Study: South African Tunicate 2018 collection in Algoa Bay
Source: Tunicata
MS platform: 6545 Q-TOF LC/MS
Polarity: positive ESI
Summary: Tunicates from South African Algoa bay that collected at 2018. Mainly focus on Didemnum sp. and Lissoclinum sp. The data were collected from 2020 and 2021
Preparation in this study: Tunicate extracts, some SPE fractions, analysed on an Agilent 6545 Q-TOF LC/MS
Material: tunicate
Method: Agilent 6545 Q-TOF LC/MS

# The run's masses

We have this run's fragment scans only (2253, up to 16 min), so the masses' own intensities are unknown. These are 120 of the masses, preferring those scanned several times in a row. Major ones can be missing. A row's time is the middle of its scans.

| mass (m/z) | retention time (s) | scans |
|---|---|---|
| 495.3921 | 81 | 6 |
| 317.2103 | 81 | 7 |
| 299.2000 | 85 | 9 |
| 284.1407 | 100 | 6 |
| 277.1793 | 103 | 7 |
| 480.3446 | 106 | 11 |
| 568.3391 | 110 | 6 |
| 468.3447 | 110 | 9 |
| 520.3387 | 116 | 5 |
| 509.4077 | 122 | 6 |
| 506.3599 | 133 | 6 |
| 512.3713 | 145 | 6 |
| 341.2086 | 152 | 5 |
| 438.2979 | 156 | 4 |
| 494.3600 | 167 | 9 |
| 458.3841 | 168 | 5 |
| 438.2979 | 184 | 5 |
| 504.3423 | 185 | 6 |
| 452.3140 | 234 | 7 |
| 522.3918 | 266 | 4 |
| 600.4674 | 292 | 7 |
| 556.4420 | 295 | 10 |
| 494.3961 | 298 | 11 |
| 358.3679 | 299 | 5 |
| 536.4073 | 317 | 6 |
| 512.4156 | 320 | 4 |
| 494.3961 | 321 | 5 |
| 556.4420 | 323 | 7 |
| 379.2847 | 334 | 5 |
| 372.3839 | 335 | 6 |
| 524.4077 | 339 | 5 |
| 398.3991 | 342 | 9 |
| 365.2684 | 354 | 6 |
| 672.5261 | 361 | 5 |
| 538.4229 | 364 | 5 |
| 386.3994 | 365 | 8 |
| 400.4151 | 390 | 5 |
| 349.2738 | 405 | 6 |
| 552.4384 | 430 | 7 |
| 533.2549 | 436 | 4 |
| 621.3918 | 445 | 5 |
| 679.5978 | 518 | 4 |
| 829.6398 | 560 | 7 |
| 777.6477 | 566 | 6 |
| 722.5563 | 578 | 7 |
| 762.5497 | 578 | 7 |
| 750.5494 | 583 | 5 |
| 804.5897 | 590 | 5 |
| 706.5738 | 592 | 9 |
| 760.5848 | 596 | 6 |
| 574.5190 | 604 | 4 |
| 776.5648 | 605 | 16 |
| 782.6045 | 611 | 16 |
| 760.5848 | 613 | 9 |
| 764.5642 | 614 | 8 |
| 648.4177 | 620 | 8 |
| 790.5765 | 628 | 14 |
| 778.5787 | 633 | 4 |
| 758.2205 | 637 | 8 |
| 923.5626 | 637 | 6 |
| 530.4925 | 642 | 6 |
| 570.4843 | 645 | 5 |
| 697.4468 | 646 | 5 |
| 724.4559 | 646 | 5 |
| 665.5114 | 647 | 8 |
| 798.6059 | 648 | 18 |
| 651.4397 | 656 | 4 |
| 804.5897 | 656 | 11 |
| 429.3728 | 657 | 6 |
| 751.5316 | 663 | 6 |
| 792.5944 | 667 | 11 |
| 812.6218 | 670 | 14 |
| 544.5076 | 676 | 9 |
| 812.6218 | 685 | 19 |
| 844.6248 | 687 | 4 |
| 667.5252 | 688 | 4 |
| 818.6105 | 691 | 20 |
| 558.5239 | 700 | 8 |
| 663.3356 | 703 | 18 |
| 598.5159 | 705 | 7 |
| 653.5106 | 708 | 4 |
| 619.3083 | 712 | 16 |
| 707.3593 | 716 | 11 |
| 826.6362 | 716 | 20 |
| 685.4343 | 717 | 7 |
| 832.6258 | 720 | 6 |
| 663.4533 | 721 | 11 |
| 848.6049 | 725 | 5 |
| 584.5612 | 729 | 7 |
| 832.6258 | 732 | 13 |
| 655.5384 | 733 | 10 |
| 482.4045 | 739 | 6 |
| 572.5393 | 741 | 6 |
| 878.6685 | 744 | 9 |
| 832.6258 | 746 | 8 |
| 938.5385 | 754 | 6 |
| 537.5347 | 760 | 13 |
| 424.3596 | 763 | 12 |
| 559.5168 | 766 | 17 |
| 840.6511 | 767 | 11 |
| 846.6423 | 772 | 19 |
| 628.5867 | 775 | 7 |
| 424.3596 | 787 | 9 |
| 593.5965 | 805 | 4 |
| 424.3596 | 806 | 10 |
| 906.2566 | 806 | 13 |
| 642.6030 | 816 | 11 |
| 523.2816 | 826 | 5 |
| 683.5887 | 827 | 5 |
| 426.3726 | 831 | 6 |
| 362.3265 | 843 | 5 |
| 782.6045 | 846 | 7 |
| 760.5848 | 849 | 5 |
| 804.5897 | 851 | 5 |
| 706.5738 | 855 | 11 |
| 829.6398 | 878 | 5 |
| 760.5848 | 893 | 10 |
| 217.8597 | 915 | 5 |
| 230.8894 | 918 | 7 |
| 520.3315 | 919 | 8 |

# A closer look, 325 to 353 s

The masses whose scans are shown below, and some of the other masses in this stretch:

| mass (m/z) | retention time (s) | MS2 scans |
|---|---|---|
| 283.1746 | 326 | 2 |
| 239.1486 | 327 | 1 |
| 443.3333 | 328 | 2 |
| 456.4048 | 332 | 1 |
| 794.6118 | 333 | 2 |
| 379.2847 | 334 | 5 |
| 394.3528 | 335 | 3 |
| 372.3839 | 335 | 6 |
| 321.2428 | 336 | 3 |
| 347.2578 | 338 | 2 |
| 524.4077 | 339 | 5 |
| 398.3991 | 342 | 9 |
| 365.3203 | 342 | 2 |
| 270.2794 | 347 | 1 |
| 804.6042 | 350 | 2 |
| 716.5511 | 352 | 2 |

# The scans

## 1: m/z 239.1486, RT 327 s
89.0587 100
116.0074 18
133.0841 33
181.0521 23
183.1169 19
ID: Tentatively pentaethylene glycol, OCCOCCOCCOCCOCCO (C10H22O6, [M+H]+).
Peak assignments:
  89.0587 C4H9O2+
Ranked candidates for C10H22O6 [M+H]+:
  pentaethylene glycol, OCCOCCOCCOCCOCCO (65%)
  other (35%)

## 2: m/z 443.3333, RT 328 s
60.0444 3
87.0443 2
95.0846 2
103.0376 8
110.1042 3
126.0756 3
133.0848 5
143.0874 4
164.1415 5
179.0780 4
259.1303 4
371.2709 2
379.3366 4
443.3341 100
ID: Best ion formula, uncertain: C23H48NaO6+. Another ion of the same compound would help confirm this.

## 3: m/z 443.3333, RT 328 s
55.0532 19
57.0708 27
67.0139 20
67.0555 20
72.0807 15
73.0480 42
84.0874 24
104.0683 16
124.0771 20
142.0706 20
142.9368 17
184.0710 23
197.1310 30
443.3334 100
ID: Small ions: 72.0807 C4H10N+, 55.0532 C4H7+. Formula: undetermined. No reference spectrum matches.

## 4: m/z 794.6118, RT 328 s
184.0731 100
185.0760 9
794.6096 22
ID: Ion C46H85NO7P+, likely [M+H]+ of C46H84NO7P; structure open. Class: Glycerophospholipids.
Peak assignments:
  184.0731 C5H15NO4P+
  794.6096 precursor

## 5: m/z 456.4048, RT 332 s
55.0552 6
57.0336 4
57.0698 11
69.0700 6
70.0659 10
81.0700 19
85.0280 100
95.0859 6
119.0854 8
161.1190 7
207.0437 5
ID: Composition C27H54NO4+; not identified further.
Peak assignments:
  57.0336 C3H5O+
  57.0698 C4H9+
  69.0700 C5H9+
  81.0700 C6H9+
  85.0280 C4H5O2+
  95.0859 C7H11+
  119.0854 C9H11+

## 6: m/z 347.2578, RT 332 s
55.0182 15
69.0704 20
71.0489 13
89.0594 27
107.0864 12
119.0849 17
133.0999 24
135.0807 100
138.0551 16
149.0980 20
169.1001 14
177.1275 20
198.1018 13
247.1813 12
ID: Composition C22H35O3+; not identified further.
Peak assignments:
  55.0182 C3H3O+
  69.0704 C5H9+
  71.0489 C4H7O+
  119.0849 C9H11+
  133.0999 C10H13+
  135.0807 C9H11O+
  169.1001 C13H13+
  177.1275 C12H17O+

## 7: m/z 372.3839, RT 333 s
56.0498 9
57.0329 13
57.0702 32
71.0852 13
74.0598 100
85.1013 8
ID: Ion C23H50NO2+, likely [M+H]+ of C23H49NO2; structure open.
Peak assignments:
  56.0498 C3H6N+
  57.0329 C3H5O+
  57.0702 C4H9+
  71.0852 C5H11+
  74.0598 C3H8NO+
  85.1013 C6H13+

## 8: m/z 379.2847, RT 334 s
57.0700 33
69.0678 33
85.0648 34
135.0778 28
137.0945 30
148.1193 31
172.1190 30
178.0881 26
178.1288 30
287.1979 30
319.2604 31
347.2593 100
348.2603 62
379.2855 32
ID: Best ion formula, uncertain: C23H39O4+.

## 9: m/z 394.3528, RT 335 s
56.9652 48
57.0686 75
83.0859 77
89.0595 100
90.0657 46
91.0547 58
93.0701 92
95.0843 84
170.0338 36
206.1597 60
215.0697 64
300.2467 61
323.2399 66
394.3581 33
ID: Composition C21H48NO5+; not identified further. This scan alone may not settle the call.

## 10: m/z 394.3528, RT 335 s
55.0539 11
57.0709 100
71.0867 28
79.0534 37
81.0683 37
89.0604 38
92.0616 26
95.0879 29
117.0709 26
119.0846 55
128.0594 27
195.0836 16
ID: Best ion formula, uncertain: C21H48NO5+.

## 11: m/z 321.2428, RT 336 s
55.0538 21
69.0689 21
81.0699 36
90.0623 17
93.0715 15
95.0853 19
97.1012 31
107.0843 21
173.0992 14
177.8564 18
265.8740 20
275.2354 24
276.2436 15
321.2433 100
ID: Composition C20H33O3+; not identified further.
Peak assignments:
  55.0538 C4H7+
  69.0689 C5H9+
  81.0699 C6H9+
  95.0853 C7H11+
  97.1012 C7H13+
  107.0843 C8H11+
  275.2354 C19H31O+
  276.2436 C19H32O+•
  321.2433 precursor

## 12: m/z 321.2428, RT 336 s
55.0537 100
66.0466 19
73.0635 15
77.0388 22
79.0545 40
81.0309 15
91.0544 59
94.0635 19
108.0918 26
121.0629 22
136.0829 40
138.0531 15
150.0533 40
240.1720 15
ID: Composition C20H33O3+; not identified further.
Peak assignments:
  55.0537 C4H7+
  77.0388 C6H5+
  79.0545 C6H7+
  91.0544 C7H7+

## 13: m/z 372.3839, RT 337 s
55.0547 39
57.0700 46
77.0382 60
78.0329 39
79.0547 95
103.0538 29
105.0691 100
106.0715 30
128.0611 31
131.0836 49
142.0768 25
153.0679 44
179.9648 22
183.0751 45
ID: Best ion formula, uncertain: C23H50NO2+. This scan alone may not settle the call.

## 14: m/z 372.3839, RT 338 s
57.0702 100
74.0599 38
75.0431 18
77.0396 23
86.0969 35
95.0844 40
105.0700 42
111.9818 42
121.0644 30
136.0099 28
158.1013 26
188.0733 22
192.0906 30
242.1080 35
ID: Best ion formula, uncertain: C23H50NO2+.

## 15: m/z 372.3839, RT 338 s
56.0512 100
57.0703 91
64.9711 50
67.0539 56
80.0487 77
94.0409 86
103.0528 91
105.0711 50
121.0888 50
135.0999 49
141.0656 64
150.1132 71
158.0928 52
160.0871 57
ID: Best ion formula, uncertain: C23H50NO2+.

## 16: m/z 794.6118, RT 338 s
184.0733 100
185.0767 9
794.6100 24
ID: Ion C46H85NO7P+, likely [M+H]+ of C46H84NO7P; structure open.
Peak assignments:
  184.0733 C5H15NO4P+
  794.6100 precursor

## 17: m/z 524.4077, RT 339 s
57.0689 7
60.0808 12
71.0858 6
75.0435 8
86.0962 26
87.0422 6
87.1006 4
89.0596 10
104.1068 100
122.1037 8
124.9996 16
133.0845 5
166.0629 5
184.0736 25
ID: Ion C27H59NO6P+, likely [M+H]+ of C27H58NO6P; structure open.
Peak assignments:
  57.0689 C4H9+
  60.0808 C3H10N+
  71.0858 C5H11+
  75.0435 C3H7O2+
  86.0962 C5H12N+
  104.1068 C5H14NO+
  124.9996 C2H6O4P+
  166.0629 C5H13NO3P+
  184.0736 C5H15NO4P+

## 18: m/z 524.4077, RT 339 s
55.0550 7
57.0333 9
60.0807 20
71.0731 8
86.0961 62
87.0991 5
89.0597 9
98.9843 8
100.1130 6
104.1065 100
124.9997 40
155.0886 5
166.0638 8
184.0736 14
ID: Composition C27H59NO6P+; not identified further.
Peak assignments:
  55.0550 C4H7+
  57.0333 C3H5O+
  60.0807 C3H10N+
  86.0961 C5H12N+
  98.9843 H4O4P+
  104.1065 C5H14NO+
  124.9997 C2H6O4P+
  184.0736 C5H15NO4P+

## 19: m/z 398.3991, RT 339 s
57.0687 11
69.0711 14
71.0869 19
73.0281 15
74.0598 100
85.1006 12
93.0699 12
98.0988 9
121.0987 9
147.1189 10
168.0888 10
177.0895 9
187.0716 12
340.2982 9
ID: Best ion formula, uncertain: C25H52NO2+.
Peak assignments:
  73.0281 C3H5O2+
  85.1006 C6H13+
  93.0699 C7H9+

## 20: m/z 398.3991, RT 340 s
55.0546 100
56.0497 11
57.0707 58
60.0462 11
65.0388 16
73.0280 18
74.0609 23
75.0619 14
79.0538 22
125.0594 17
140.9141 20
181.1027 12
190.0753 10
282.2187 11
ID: Best ion formula, uncertain: C25H52NO2+.
Peak assignments:
  55.0546 C4H7+
  57.0707 C4H9+
  65.0388 C5H5+
  73.0280 C3H5O2+
  79.0538 C6H7+

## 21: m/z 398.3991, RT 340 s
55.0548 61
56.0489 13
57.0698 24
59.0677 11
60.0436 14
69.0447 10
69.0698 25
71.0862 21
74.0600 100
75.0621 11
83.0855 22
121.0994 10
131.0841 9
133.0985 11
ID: Best ion formula, uncertain: C25H52NO2+.
Peak assignments:
  55.0548 C4H7+
  57.0698 C4H9+
  69.0698 C5H9+
  71.0862 C5H11+
  83.0855 C6H11+

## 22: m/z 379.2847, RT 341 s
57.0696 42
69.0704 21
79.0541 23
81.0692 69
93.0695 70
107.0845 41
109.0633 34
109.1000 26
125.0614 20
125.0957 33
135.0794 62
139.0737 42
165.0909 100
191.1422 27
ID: Best ion formula, uncertain: C23H39O4+.
Peak assignments:
  57.0696 C4H9+
  69.0704 C5H9+
  79.0541 C6H7+
  81.0692 C6H9+
  93.0695 C7H9+
  107.0845 C8H11+
  109.1000 C8H13+
  125.0957 C8H13O+
  135.0794 C9H11O+
  165.0909 C10H13O2+
  191.1422 C13H19O+

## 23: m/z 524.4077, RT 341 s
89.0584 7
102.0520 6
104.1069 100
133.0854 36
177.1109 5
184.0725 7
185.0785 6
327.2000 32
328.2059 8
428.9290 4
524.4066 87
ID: Ion C27H59NO6P+, likely [M+H]+ of C27H58NO6P; structure open. This scan alone may not settle the call.
Peak assignments:
  104.1069 C5H14NO+
  184.0725 C5H15NO4P+
  524.4066 precursor
Ranked candidates for C27H58NO6P [M+H]+:
  Edelfosine, CCCCCCCCCCCCCCCCCCOCC(COP(=O)([O-])OCC[N+](C)(C)C)OC (25%)
  other (75%)

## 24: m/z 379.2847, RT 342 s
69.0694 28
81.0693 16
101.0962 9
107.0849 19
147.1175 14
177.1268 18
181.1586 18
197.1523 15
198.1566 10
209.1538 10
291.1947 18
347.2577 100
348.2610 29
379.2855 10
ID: Composition C23H39O4+; not identified further.
Peak assignments:
  69.0694 C5H9+
  81.0693 C6H9+
  101.0962 C6H13O+
  107.0849 C8H11+
  177.1268 C12H17O+
  181.1586 C12H21O+
  197.1523 C12H21O2+
  209.1538 C13H21O2+
  291.1947 C18H27O3+
  347.2577 C22H35O3+
  379.2855 precursor

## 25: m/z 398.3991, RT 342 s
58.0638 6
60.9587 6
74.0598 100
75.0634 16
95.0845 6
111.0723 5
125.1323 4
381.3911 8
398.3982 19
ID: Composition C25H52NO2+; not identified further.
Peak assignments:
  74.0598 C3H8NO+
  95.0845 C7H11+
  125.1323 C9H17+
  398.3982 precursor

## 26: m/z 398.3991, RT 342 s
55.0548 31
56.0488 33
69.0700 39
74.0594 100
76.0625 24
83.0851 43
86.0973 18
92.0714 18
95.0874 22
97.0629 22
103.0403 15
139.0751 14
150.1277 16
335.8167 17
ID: Best ion formula, uncertain: C25H52NO2+.
Peak assignments:
  55.0548 C4H7+
  56.0488 C3H6N+
  69.0700 C5H9+
  74.0594 C3H8NO+
  83.0851 C6H11+
  150.1277 C10H16N+

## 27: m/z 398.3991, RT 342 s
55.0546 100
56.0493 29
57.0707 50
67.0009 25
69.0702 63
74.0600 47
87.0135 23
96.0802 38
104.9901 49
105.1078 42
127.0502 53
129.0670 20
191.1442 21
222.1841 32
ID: Best ion formula, uncertain: C25H52NO2+.

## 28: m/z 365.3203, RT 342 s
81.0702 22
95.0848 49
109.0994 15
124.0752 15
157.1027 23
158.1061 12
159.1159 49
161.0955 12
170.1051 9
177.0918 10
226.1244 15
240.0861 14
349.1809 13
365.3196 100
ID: Best ion formula, uncertain: C27H41+. This scan alone may not settle the call.

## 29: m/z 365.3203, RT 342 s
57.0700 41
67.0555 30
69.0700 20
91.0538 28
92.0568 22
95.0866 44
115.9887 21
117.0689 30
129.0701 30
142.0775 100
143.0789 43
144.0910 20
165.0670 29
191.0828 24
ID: Best ion formula, uncertain: C27H41+. This scan alone may not settle the call.

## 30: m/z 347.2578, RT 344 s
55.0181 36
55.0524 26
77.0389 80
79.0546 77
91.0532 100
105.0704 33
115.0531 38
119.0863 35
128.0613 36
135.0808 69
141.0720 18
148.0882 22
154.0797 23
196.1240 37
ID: Composition C22H35O3+; not identified further.
Peak assignments:
  55.0181 C3H3O+
  77.0389 C6H5+
  79.0546 C6H7+
  91.0532 C7H7+
  105.0704 C8H9+
  115.0531 C9H7+
  128.0613 C10H8+•
  135.0808 C9H11O+
  148.0882 C10H12O+•

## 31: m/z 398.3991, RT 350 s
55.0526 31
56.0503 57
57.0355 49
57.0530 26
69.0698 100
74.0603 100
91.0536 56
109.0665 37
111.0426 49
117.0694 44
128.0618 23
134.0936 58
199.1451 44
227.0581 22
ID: Best ion formula, uncertain: C25H52NO2+.

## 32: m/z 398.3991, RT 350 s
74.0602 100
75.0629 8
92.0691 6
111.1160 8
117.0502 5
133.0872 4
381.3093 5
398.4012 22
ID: Best ion formula, uncertain: C25H52NO2+.
Peak assignments:
  74.0602 C3H8NO+
  111.1160 C8H15+
  398.4012 precursor

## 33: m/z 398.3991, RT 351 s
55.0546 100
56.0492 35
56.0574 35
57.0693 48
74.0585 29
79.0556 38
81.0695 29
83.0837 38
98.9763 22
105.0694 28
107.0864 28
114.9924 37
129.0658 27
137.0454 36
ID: Best ion formula, uncertain: C25H52NO2+.

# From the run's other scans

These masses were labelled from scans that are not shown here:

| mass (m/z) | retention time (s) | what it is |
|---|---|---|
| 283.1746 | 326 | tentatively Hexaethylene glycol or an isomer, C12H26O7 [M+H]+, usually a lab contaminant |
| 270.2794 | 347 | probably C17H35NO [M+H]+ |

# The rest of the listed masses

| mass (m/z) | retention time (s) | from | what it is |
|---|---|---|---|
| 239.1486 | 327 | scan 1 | tentatively pentaethylene glycol, C10H22O6 [M+H]+, usually a lab contaminant |
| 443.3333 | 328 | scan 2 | tentatively C23H48NaO6+ |
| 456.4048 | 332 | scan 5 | C27H54NO4+ |
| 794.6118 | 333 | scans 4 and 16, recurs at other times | probably C46H84NO7P [M+H]+ (perhaps background, or a peak's tail) |
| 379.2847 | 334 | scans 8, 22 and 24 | tentatively C23H39O4+ |
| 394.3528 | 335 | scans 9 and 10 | probably C21H48NO5+ |
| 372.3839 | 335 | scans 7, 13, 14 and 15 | probably C23H49NO2 [M+H]+ |
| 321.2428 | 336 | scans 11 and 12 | C20H33O3+ |
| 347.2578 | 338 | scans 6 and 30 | C22H35O3+ |
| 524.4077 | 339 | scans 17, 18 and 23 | probably C27H58NO6P [M+H]+ |
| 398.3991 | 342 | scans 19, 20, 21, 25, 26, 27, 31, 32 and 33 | tentatively C25H52NO2+ |
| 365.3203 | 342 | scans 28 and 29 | tentatively C27H41+ |
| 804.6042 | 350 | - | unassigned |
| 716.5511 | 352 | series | probably a PEG-type polymer or detergent, one of a series with steps of C2H4O |